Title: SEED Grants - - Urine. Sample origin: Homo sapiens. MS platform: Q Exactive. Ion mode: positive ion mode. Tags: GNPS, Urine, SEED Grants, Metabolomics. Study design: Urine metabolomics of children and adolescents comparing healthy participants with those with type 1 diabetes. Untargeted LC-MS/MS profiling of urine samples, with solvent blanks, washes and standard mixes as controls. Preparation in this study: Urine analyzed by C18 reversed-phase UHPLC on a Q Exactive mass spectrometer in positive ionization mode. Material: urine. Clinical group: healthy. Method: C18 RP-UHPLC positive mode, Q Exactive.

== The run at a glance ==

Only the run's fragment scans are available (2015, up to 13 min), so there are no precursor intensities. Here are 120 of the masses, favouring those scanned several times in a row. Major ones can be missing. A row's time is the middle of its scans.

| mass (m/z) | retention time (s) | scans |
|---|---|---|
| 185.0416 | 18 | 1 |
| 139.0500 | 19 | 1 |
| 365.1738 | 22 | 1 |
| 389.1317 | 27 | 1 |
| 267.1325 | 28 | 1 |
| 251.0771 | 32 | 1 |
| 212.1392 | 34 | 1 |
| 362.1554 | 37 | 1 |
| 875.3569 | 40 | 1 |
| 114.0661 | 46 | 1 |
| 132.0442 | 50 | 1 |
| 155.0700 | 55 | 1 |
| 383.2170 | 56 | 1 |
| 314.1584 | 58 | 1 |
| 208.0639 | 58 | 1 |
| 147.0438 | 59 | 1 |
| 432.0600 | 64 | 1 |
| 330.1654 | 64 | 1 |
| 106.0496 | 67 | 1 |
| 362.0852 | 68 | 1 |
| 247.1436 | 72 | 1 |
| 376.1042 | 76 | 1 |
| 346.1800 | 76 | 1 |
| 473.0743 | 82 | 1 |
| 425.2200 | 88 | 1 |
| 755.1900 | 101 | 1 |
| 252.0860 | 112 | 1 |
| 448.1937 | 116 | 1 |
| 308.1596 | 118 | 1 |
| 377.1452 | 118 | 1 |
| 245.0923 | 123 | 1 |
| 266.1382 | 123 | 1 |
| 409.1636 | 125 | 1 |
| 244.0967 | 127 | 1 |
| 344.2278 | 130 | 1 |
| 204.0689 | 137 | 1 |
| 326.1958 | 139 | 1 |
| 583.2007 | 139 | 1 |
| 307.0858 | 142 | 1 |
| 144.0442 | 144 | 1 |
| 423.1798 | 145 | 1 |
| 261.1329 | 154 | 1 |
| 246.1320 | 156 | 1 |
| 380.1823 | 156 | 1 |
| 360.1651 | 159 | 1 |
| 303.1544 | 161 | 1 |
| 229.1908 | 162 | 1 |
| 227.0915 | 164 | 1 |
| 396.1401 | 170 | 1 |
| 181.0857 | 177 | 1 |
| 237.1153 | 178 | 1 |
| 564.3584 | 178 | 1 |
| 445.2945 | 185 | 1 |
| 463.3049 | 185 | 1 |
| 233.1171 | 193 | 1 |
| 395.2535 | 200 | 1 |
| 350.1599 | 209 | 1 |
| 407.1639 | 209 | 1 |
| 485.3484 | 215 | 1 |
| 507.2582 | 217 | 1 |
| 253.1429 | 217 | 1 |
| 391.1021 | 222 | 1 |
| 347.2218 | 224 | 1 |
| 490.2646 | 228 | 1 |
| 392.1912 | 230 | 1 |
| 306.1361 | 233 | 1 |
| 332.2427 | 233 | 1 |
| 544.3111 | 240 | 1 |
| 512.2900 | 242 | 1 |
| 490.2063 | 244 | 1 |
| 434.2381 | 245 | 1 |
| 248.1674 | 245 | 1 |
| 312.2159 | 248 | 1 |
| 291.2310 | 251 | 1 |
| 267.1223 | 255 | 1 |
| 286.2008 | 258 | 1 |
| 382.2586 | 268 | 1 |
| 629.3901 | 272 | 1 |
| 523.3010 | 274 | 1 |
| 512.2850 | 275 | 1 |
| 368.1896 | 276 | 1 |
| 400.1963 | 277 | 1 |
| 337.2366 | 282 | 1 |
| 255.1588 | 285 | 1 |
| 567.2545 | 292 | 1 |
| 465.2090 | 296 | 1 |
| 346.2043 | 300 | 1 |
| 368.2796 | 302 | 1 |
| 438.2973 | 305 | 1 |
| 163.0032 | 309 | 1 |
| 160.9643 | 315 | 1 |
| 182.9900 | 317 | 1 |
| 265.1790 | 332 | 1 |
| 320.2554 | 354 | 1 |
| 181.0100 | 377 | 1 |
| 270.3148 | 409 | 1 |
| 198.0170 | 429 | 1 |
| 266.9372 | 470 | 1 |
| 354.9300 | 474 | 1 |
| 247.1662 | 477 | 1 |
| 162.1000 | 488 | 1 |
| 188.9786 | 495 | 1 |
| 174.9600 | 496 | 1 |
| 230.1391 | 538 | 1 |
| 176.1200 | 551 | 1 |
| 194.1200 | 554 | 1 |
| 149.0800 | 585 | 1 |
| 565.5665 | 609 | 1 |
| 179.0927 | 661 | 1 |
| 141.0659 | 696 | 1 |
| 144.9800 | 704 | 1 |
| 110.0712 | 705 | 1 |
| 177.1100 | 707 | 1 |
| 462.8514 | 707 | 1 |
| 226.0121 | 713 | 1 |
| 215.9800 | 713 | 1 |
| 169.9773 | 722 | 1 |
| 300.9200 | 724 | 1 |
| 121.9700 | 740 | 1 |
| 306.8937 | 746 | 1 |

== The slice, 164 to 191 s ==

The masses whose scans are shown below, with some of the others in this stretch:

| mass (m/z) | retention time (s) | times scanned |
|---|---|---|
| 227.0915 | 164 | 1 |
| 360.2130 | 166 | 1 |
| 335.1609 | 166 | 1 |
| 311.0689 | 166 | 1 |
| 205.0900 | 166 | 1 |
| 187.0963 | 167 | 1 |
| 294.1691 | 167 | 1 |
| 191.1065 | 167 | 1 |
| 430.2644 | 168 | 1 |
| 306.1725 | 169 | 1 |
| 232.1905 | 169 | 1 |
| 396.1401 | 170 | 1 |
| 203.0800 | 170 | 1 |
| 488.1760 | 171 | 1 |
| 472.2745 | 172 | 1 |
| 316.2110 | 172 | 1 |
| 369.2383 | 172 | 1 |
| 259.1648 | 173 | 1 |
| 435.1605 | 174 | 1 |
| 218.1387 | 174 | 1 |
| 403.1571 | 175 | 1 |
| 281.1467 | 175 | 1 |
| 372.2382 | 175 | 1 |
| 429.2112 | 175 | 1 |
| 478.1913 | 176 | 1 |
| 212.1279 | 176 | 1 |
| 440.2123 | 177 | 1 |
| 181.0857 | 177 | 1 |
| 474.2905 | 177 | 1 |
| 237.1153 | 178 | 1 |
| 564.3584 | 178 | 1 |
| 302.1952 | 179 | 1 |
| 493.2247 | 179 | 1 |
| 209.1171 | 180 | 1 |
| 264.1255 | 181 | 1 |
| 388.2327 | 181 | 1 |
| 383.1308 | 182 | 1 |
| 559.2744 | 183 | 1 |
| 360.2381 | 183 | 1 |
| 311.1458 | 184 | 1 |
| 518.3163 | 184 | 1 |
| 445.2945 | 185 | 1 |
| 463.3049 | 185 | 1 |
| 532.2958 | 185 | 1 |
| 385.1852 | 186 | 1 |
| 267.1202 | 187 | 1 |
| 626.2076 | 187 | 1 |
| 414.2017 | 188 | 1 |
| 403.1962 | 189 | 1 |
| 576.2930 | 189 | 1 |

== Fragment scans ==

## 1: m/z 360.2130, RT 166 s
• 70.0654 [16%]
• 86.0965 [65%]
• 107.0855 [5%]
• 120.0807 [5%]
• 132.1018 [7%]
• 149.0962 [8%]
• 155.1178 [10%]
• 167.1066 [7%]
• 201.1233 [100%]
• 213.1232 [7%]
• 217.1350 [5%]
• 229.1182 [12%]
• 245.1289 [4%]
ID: Tentatively Asp-Ile-Ile, CCC(C)C(NC(=O)C(NC(=O)C(N)CC(=O)O)C(C)CC)C(=O)O or a related isomer (C16H29N3O6, [M+H]+). Confidence 0.51.
Peak formulas, by exact mass: 70.0654 C4H8N+; 86.0965 C5H12N+; 107.0855 C8H11+; 120.0807 C8H10N+; 132.1018 C6H14NO2+; 149.0962 C10H13O+; 155.1178 C8H15N2O+; 167.1066 C10H15O2+ loss of C6H15N3O4; 201.1233 C9H17N2O3+ loss of C7H13NO3; 213.1232 C10H17N2O3+ loss of C6H13NO3; 229.1182 C10H17N2O4+ loss of C6H13NO2; 245.1289 C14H17N2O2+

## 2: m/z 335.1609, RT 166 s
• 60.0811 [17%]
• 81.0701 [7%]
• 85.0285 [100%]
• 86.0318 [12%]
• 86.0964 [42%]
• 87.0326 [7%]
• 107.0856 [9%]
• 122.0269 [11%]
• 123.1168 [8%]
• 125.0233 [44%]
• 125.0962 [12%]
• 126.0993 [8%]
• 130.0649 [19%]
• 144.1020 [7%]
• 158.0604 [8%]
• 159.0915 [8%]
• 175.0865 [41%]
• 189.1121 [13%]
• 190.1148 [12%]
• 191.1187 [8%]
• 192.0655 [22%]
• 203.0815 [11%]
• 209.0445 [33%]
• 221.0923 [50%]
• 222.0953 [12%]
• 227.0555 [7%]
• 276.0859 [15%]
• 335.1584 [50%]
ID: Reads as calcium adduct ion (CaC11H27N4O5+). Confidence 0.51.

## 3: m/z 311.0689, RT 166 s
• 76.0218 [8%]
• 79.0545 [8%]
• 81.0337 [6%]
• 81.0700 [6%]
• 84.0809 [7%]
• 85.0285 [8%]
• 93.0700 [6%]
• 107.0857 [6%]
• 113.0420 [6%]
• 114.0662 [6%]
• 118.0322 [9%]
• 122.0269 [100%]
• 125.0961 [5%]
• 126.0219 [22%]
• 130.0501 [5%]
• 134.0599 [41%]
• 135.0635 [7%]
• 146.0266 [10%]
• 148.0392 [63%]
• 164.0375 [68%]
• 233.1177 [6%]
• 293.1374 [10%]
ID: Likely formula C13H14N2O5S ([M+H]+, ion C13H15N2O5S+). A better scan would help confirm this. Confidence 0.87.
Peak formulas, by exact mass: 76.0218 C2H6NS+; 79.0545 C6H7+; 81.0337 C5H5O+; 81.0700 C6H9+; 84.0809 C5H10N+; 85.0285 C4H5O2+; 93.0700 C7H9+; 107.0857 C8H11+; 113.0420 C6H9S+ loss of C7H6N2O5; 118.0322 C4H8NOS+ loss of C9H7NO4; 122.0269 C3H8NO2S+ loss of C10H7NO3; 126.0219 C2H8NO3S+ loss of C11H7NO2; 130.0501 C5H8NO3+ loss of C8H7NO2S; 134.0599 C8H8NO+ loss of C5H7NO4S; 146.0266 C5H8NO2S+ loss of C8H7NO3; 148.0392 C8H6NO2+ loss of C5H9NO3S; 164.0375 C5H10NO3S+ loss of C8H5NO2

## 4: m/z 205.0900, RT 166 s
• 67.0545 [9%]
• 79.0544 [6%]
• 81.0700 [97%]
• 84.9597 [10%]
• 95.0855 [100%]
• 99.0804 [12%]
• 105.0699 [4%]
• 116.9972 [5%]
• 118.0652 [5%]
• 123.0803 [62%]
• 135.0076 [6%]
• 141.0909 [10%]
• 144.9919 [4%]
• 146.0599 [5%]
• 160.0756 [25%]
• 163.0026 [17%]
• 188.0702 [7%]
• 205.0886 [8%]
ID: Tentative composition C9H17O3S+. Confidence 0.51.
Peak formulas, by exact mass: 67.0545 C5H7+ loss of C4H10O3S; 79.0544 C6H7+; 81.0700 C6H9+ loss of C3H8O3S; 95.0855 C7H11+ loss of C2H6O3S; 99.0804 C6H11O+ loss of C3H6O2S; 105.0699 C8H9+; 123.0803 C8H11O+; 141.0909 C8H13O2+ loss of CH4OS; 205.0886 C9H17O3S+ (precursor)

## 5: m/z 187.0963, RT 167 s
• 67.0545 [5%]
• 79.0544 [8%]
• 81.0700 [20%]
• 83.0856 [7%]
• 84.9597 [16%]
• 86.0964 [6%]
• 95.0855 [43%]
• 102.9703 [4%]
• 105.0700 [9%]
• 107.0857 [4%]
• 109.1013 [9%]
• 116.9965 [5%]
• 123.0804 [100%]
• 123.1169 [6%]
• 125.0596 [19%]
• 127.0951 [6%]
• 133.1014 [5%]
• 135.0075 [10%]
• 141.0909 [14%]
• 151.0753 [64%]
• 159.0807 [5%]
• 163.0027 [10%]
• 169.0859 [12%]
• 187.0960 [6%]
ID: The ion is C9H15O4+. Confidence 1.00.
Peak formulas, by exact mass: 67.0545 C5H7+ loss of C4H8O4; 79.0544 C6H7+ loss of C3H8O4; 81.0700 C6H9+ loss of C3H6O4; 83.0856 C6H11+ loss of C3H4O4; 95.0855 C7H11+ loss of C2H4O4; 105.0700 C8H9+; 107.0857 C8H11+ loss of CH4O4; 109.1013 C8H13+ loss of CH2O4; 123.0804 C8H11O+ loss of CH2O2 + H2O; 125.0596 C7H9O2+ loss of C2H6O2; 141.0909 C8H13O2+ loss of CH2O2; 151.0753 C9H11O2+ loss of 2 H2O; 169.0859 C9H13O3+ loss of H2O; 187.0960 C9H15O4+ (precursor)

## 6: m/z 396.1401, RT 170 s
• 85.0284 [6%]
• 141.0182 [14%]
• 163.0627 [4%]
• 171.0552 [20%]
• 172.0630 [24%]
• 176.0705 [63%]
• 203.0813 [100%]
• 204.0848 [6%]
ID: Formula C17H21N3O8 ([M+H]+), rings plus double bonds: 9. No structure assigned.
Peak formulas, by exact mass: 85.0284 C4H5O2+; 141.0182 C6H5O4+; 171.0552 C10H7N2O+; 172.0630 C10H8N2O+•; 176.0705 C10H10NO2+; 203.0813 C11H11N2O2+ loss of C6H11NO6

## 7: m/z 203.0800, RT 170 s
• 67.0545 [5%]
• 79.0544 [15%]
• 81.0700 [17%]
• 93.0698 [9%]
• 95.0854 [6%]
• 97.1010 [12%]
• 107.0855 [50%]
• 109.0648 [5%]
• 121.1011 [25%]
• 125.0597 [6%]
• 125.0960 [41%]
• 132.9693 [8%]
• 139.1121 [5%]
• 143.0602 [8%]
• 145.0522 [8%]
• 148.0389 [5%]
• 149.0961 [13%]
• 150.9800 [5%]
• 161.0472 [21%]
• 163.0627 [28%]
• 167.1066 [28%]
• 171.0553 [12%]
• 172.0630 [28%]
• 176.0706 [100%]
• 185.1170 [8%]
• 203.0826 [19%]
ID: Tentative composition C11H11N2O2+. Confidence 0.63.
Peak formulas, by exact mass: 67.0545 C5H7+ loss of C6H4N2O2; 79.0544 C6H7+ loss of C5H4N2O2; 93.0698 C7H9+ loss of C4H2N2O2; 107.0855 C8H11+ loss of C3N2O2; 109.0648 C7H9O+ loss of C4H2N2O; 125.0597 C7H9O2+ loss of C4H2N2; 143.0602 C9H7N2+ loss of C2H4O2; 148.0389 C8H6NO2+ loss of C3H5N; 161.0472 C9H7NO2+•; 163.0627 C9H9NO2+•; 171.0553 C10H7N2O+ loss of CH4O; 172.0630 C10H8N2O+•; 176.0706 C10H10NO2+ loss of HCN; 203.0826 C11H11N2O2+ (precursor)

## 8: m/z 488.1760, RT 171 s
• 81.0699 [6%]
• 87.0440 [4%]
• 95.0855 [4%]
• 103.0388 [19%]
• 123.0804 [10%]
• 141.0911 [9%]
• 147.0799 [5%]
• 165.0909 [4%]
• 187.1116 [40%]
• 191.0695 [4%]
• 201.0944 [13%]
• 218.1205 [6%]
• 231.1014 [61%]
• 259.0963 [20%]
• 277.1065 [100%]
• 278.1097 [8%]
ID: Likely formula C21H26O12 ([M+NH4]+, ion C21H30NO12+). Confidence 0.93.
Peak formulas, by exact mass: 81.0699 C6H9+; 87.0440 C4H7O2+; 95.0855 C7H11+; 103.0388 C4H7O3+; 123.0804 C8H11O+; 141.0911 C8H13O2+; 147.0799 C10H11O+; 165.0909 C10H13O2+; 187.1116 C13H15O+; 191.0695 C11H11O3+; 231.1014 C14H15O3+; 259.0963 C15H15O4+; 277.1065 C15H17O5+

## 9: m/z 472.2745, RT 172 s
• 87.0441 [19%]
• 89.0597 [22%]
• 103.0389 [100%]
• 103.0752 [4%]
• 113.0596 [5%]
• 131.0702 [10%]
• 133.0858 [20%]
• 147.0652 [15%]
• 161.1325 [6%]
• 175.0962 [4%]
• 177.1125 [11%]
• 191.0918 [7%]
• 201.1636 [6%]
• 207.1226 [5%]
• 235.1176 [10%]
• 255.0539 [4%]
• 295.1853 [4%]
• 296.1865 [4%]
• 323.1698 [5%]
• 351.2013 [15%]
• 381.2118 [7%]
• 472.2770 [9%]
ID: Likely formula C20H38O11 ([M+NH4]+, ion C20H42NO11+). Confidence 0.94. Likely class: Carboxylic acids and derivatives.
Peak formulas, by exact mass: 87.0441 C4H7O2+; 89.0597 C4H9O2+; 103.0389 C4H7O3+; 103.0752 C5H11O2+; 113.0596 C6H9O2+; 131.0702 C6H11O3+; 133.0858 C6H13O3+; 147.0652 C6H11O4+; 161.1325 C12H17+; 175.0962 C8H15O4+; 177.1125 C8H17O4+; 191.0918 C8H15O5+; 201.1636 C15H21+; 207.1226 C9H19O5+; 235.1176 C10H19O6+; 323.1698 C14H27O8+ loss of C6H15NO3; 351.2013 C16H31O8+ loss of C4H11NO3; 381.2118 C17H33O9+ loss of C3H9NO2; 472.2770 C20H42NO11+ (precursor)

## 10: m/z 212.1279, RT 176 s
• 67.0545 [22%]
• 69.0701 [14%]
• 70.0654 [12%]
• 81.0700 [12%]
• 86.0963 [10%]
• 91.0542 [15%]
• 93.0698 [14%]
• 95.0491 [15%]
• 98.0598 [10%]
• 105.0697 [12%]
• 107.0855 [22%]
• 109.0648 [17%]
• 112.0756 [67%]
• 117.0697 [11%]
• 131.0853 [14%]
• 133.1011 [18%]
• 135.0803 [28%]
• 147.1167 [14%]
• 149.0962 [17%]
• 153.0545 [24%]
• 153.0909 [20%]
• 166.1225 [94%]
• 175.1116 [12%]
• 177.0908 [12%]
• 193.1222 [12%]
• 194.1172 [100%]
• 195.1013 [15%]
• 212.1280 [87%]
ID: The ion is C11H18NO3+. Confidence 0.99.
Peak formulas, by exact mass: 67.0545 C5H7+ loss of C6H11NO3; 69.0701 C5H9+ loss of C6H9NO3; 70.0654 C4H8N+ loss of C7H10O3; 81.0700 C6H9+ loss of C5H9NO3; 86.0963 C5H12N+ loss of C6H6O3; 91.0542 C7H7+ loss of C4H11NO3; 93.0698 C7H9+ loss of C4H9NO3; 95.0491 C6H7O+ loss of C5H11NO2; 98.0598 C5H8NO+ loss of C6H10O2; 105.0697 C8H9+ loss of C3H9NO3; 107.0855 C8H11+ loss of C3H7NO3; 109.0648 C7H9O+ loss of C4H9NO2; 112.0756 C6H10NO+ loss of C5H8O2; 117.0697 C9H9+; 131.0853 C10H11+; 133.1011 C10H13+ loss of CH5NO3; 135.0803 C9H11O+ loss of C2H7NO2; 149.0962 C10H13O+ loss of CH5NO2; 153.0545 C8H9O3+ loss of C3H9N; 153.0909 C9H13O2+ loss of C2H5NO; 166.1225 C10H16NO+ loss of CH2O2; 177.0908 C11H13O2+ loss of H2O + NH3; 194.1172 C11H16NO2+ loss of H2O; 195.1013 C11H15O3+ loss of NH3; 212.1280 C11H18NO3+ (precursor)

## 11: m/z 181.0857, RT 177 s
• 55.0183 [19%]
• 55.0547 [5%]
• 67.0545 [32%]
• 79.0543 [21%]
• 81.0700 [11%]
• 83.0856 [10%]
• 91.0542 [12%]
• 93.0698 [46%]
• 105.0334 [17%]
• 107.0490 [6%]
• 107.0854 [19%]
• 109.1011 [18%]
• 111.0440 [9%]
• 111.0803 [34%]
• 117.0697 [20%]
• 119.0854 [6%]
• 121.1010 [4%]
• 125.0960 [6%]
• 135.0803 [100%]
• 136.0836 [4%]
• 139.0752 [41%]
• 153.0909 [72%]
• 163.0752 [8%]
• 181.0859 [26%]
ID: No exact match. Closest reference: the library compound, CC1(C)C2CCC1(C(=O)O)C(=O)C2 ([M+H-H2O]+ 165.0910), shifted by +15.9949 (+O). (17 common, 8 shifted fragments) Ion formula C10H13O3+. The scaffold is a hypothesis.
Peak formulas, by exact mass: 55.0183 C3H3O+ loss of C7H10O2; 55.0547 C4H7+ loss of C6H6O3; 67.0545 C5H7+ loss of C5H6O3; 79.0543 C6H7+ loss of C4H6O3; 81.0700 C6H9+ loss of C4H4O3; 83.0856 C6H11+ loss of C4H2O3; 91.0542 C7H7+ loss of C3H6O3; 93.0698 C7H9+ loss of C3H4O3; 107.0490 C7H7O+ loss of C3H6O2; 107.0854 C8H11+ loss of C2H2O3; 109.1011 C8H13+ loss of C2O3; 111.0440 C6H7O2+ loss of C4H6O; 111.0803 C7H11O+ loss of C3H2O2; 117.0697 C9H9+ loss of CH2O2 + H2O; 119.0854 C9H11+ loss of CH2O3; 125.0960 C8H13O+ loss of C2O2; 135.0803 C9H11O+ loss of CH2O2; 139.0752 C8H11O2+ loss of C2H2O; 153.0909 C9H13O2+ loss of CO; 163.0752 C10H11O2+ loss of H2O; 181.0859 C10H13O3+ (precursor)

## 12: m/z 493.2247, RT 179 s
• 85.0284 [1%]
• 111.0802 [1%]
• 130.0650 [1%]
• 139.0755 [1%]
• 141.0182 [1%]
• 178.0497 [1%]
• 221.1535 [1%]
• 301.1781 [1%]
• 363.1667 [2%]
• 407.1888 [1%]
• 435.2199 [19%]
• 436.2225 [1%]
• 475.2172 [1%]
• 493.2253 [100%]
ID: Likely formula C20H38O12 ([M+Na]+, ion C20H38NaO12+). Confidence 0.91.
Peak formulas, by exact mass: 85.0284 C4H5O2+; 111.0802 C7H11O+; 139.0755 C8H11O2+; 141.0182 C6H5O4+; 221.1535 C14H21O2+; 407.1888 C16H32NaO10+ loss of C4H6O2; 435.2199 C18H36NaO10+ loss of C2H2O2; 493.2253 C20H38NaO12+ (precursor)
Ranked candidates for C20H38O12 [M+Na]+: CC(=O)OCCOCCOCCOCCOCCOCCOCCOCCOCC(=O)O (0.28); COC(=O)CCOCCOCCOCCOCCOCCOCCOCCOCC(=O)O (0.20); something else (0.52)

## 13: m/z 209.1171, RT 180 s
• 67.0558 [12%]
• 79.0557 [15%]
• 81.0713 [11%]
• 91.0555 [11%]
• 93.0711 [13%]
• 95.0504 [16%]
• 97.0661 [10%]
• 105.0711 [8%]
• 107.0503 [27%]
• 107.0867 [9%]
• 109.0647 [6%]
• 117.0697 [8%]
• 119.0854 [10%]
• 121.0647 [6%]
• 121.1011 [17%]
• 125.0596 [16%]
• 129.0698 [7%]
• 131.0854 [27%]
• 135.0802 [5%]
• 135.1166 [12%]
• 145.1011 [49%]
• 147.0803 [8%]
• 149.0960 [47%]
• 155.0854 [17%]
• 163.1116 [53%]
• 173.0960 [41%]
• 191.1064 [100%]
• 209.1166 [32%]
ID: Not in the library, but it fragments like 12-hydroxyjasmonic acid (O=C(O)CC1CCC(=O)C1CC=CCCO) offset by -18.0106 = -H2O. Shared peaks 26, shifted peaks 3. Ion formula C12H17O3+. The formula is firmer than the structure.
Peak formulas, by exact mass: 109.0647 C7H9O+ loss of C5H8O2; 117.0697 C9H9+ loss of C3H8O3; 119.0854 C9H11+ loss of C3H6O3; 121.0647 C8H9O+ loss of C4H8O2; 121.1011 C9H13+ loss of C3H4O3; 125.0596 C7H9O2+ loss of C5H8O; 129.0698 C10H9+; 131.0854 C10H11+ loss of C2H6O3; 135.1166 C10H15+ loss of C2H2O3; 145.1011 C11H13+ loss of CH2O2 + H2O; 147.0803 C10H11O+ loss of C2H6O2; 149.0960 C10H13O+ loss of C2H4O2; 155.0854 C12H11+ loss of 3 H2O; 163.1116 C11H15O+ loss of CH2O2; 173.0960 C12H13O+ loss of 2 H2O; 191.1064 C12H15O2+ loss of H2O; 209.1166 C12H17O3+ (precursor)

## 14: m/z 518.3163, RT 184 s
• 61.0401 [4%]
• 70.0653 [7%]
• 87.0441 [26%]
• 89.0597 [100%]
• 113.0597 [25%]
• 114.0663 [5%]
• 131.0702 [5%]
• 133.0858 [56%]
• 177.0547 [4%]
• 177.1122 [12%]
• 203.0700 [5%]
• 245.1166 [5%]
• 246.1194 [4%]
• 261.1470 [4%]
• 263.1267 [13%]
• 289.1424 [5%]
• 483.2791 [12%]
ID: Likely formula C22H44O12 ([M+NH4]+, ion C22H48NO12+). Confidence 0.82.
Peak formulas, by exact mass: 87.0441 C4H7O2+; 89.0597 C4H9O2+; 113.0597 C6H9O2+; 131.0702 C6H11O3+; 133.0858 C6H13O3+; 177.0547 C10H9O3+; 177.1122 C8H17O4+; 203.0700 C12H11O3+; 245.1166 C15H17O3+; 263.1267 C15H19O4+; 483.2791 C22H43O11+ loss of H2O + NH3
Ranked candidates for C22H44O12 [M+NH4]+: COC(=O)CCOCCOCCOCCOCCOCCOCCOCCOCCOCCO (0.17); O=CCOCCOCCOCCOCCOCCOCCOCCOCCOCCOCCO (in silico) (0.04); something else (0.79)

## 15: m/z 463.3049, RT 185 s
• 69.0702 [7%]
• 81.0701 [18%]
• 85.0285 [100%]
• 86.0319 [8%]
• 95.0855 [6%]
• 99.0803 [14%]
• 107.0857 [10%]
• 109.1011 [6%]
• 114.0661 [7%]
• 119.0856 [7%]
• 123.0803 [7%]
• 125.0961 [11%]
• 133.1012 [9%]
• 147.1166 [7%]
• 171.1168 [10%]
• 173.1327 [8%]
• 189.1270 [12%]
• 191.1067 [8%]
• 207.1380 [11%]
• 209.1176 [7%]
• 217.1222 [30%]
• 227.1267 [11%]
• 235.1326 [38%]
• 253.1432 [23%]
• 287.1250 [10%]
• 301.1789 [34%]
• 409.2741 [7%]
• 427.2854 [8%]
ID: Tentatively Ecdysterone, CC(C)(O)CCC(O)C(C)(O)C1CCC2(O)C3=CC(=O)C4CC(O)C(O)CC4(C)C3CCC12C or a related isomer (C27H44O7, [M+H-H2O]+). Confidence 0.62. Likely class: Steroids and steroid derivatives.
Peak formulas, by exact mass: 69.0702 C5H9+; 81.0701 C6H9+; 85.0285 C4H5O2+; 95.0855 C7H11+; 99.0803 C6H11O+; 107.0857 C8H11+; 109.1011 C8H13+; 119.0856 C9H11+; 123.0803 C8H11O+; 125.0961 C8H13O+; 133.1012 C10H13+; 147.1166 C11H15+; 171.1168 C13H15+; 173.1327 C13H17+; 189.1270 C13H17O+; 191.1067 C12H15O2+; 207.1380 C13H19O2+; 209.1176 C12H17O3+; 217.1222 C14H17O2+; 227.1267 C12H19O4+; 235.1326 C14H19O3+; 253.1432 C14H21O4+; 301.1789 C19H25O3+ loss of C8H18O3; 409.2741 C27H37O3+ loss of 3 H2O; 427.2854 C27H39O4+ loss of 2 H2O
Ranked candidates: Ecdysterone, CC(C)(O)CCC(O)C(C)(O)C1CCC2(O)C3=CC(=O)C4CC(O)C(O)CC4(C)C3CCC12C as [M+H-H2O]+ (0.04); shidasterone, CC1(C)CCC(C(C)(O)C2CCC3(O)C4=CC(=O)C5CC(O)C(O)CC5(C)C4CCC23C)O1 as [M+H]+ (0.04); CC(C)=CCC(O)C(C)(O)C1CCC2(O)C3=CC(=O)C4CC(O)C(O)CC4(C)C3CCC12C as [M+H]+ (0.03); something else (0.89)

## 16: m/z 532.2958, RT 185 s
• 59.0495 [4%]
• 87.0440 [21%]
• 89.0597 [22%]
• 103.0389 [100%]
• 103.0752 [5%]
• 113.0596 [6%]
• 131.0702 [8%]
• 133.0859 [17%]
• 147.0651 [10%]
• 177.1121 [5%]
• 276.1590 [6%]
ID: Likely formula C22H42O13 ([M+NH4]+, ion C22H46NO13+). Confidence 0.97. Likely class: Carboxylic acids and derivatives.
Peak formulas, by exact mass: 59.0495 C3H7O+; 87.0440 C4H7O2+; 89.0597 C4H9O2+; 103.0389 C4H7O3+; 103.0752 C5H11O2+; 113.0596 C6H9O2+; 131.0702 C6H11O3+; 133.0859 C6H13O3+; 147.0651 C6H11O4+; 177.1121 C8H17O4+; 276.1590 C16H22NO3+
Ranked candidates for C22H42O13 [M+NH4]+: COC(=O)CCOCCOCCOCCOCCOCCOCCOCCOCCOCC(=O)O (0.21); O=CCOCCOCCOCCOCCOCCOCCOCCOCCOCCOCC(=O)O (0.18); COC(=O)COCCOCCOCCOCCOCCOCCOCCOCCOCC(=O)OC (0.06); CC(=O)OCCOCCOCCOCCOCCOCCOCCOCCOCCOCC(=O)O (0.06); something else (0.49)

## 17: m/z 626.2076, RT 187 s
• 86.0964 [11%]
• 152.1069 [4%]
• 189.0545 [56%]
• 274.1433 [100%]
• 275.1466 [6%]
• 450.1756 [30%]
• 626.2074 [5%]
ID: Likely formula C28H35NO15 ([M+H]+, ion C28H36NO15+). Confidence 0.96.
Peak formulas, by exact mass: 86.0964 C5H12N+; 152.1069 C9H14NO+; 189.0545 C11H9O3+; 274.1433 C16H20NO3+; 450.1756 C22H28NO9+ loss of C6H8O6; 626.2074 C28H36NO15+ (precursor)

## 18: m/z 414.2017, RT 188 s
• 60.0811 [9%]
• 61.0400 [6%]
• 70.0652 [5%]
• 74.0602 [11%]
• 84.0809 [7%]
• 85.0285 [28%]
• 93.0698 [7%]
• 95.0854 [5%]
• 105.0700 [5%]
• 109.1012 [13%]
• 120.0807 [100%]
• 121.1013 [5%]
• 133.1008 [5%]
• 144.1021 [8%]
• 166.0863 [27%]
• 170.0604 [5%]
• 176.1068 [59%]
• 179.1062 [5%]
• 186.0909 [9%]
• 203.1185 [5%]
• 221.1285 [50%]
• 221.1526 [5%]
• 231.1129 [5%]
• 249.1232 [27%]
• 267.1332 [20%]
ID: [M+H]+ of C22H27N3O5; probably Phe-Thr-Phe, CC(O)C(NC(=O)C(N)Cc1ccccc1)C(=O)NC(Cc1ccccc1)C(=O)O or a near isomer. Confidence 0.72. Likely class: Polypeptides.
Peak formulas, by exact mass: 60.0811 C3H10N+; 70.0652 C4H8N+; 74.0602 C3H8NO+; 84.0809 C5H10N+; 85.0285 C4H5O2+; 93.0698 C7H9+; 95.0854 C7H11+; 105.0700 C8H9+; 109.1012 C8H13+; 120.0807 C8H10N+; 121.1013 C9H13+; 133.1008 C10H13+; 144.1021 C7H14NO2+; 166.0863 C9H12NO2+; 170.0604 C11H8NO+; 176.1068 C11H14NO+; 179.1062 C11H15O2+; 186.0909 C12H12NO+; 203.1185 C12H15N2O+; 221.1285 C12H17N2O2+ loss of C10H11NO3; 221.1526 C14H21O2+ loss of C8H7N3O3; 231.1129 C13H15N2O2+ loss of C9H13NO3; 249.1232 C13H17N2O3+ loss of C9H11NO2; 267.1332 C13H19N2O4+ loss of C9H9NO

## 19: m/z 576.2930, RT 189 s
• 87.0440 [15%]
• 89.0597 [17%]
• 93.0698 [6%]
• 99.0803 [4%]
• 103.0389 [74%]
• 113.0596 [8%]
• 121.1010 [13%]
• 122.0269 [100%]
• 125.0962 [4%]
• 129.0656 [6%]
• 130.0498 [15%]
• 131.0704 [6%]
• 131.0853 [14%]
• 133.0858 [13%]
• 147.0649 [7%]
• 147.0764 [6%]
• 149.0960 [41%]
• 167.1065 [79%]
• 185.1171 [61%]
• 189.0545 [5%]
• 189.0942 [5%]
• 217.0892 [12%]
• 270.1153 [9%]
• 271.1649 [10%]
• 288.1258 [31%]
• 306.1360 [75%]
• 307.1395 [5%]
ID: Small ions: 149.0960 C10H13O+, 147.0764 C5H11N2O3+, 133.0858 C6H13O3+, 131.0853 C10H11+, 131.0704 C6H11O3+, 130.0498 C5H8NO3+, 129.0656 C5H9N2O2+, 121.1010 C9H13+, 113.0596 C6H9O2+, 103.0389 C4H7O3+, 93.0698 C7H9+, 89.0597 C4H9O2+, 87.0440 C4H7O2+. Commonly read as 89.0597 (polyethylene glycol unit), though other structures fit.

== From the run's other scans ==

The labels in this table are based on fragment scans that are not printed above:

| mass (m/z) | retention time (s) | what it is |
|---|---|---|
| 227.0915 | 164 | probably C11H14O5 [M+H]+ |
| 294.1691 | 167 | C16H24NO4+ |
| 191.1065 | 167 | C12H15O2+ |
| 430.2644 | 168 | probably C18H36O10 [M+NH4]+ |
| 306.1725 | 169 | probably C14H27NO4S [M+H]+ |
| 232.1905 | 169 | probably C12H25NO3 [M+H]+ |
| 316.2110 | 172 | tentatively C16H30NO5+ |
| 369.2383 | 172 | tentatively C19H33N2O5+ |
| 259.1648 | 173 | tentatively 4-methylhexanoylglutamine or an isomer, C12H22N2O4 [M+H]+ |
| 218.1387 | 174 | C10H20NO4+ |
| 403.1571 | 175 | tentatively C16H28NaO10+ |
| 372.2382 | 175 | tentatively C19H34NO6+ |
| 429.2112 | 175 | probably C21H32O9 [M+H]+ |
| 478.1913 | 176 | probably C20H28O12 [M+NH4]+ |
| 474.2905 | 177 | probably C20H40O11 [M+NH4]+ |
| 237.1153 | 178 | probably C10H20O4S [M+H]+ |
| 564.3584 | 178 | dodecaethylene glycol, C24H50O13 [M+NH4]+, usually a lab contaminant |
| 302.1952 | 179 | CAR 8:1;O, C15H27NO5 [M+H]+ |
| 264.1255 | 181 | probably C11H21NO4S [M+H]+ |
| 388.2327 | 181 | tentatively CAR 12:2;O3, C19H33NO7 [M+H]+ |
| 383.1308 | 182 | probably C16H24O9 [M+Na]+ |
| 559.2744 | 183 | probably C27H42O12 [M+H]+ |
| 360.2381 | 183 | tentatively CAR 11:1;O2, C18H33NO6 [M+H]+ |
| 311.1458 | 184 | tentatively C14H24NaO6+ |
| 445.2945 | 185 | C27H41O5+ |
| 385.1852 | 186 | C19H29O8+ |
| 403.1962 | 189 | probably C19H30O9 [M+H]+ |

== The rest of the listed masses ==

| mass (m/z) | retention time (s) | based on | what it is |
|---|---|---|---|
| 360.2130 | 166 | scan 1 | tentatively Asp-Ile-Ile or an isomer, C16H29N3O6 [M+H]+ |
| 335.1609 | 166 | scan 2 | probably a calcium adduct ion |
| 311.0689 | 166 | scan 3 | probably C13H14N2O5S [M+H]+ |
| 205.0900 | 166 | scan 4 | tentatively C9H17O3S+ |
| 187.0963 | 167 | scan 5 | C9H15O4+ |
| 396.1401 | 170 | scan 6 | probably C17H21N3O8 [M+H]+ |
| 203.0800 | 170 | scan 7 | tentatively C11H11N2O2+ |
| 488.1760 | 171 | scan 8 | probably C21H26O12 [M+NH4]+ |
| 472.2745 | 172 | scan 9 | probably C20H38O11 [M+NH4]+ |
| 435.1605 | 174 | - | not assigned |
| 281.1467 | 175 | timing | probably [M+Na]+ of the molecule that gives 259.1648 (tentatively 4-methylhexanoylglutamine or an isomer) |
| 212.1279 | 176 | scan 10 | C11H18NO3+ |
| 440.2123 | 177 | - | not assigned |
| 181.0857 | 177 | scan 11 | C10H13O3+ |
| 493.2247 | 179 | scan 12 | probably C20H38O12 [M+Na]+ |
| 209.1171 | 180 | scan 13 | C12H17O3+ |
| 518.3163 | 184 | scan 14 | probably C22H44O12 [M+NH4]+ |
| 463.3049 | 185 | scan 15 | tentatively Ecdysterone or an isomer, C27H44O7 [M+H-H2O]+ |
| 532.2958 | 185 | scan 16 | probably C22H42O13 [M+NH4]+, in a PEG-type series, so probably a contaminant |
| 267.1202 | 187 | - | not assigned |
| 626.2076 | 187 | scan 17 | probably C28H35NO15 [M+H]+ |
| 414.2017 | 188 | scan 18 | likely Phe-Thr-Phe or an isomer, C22H27N3O5 [M+H]+ |
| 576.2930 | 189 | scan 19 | not assigned |

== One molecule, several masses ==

- At 173 s, 2 masses probably come from one molecule, tentatively 4-methylhexanoylglutamine or an isomer (C12H22N2O4): 259.1648 [M+H]+ and 281.1467 [M+Na]+.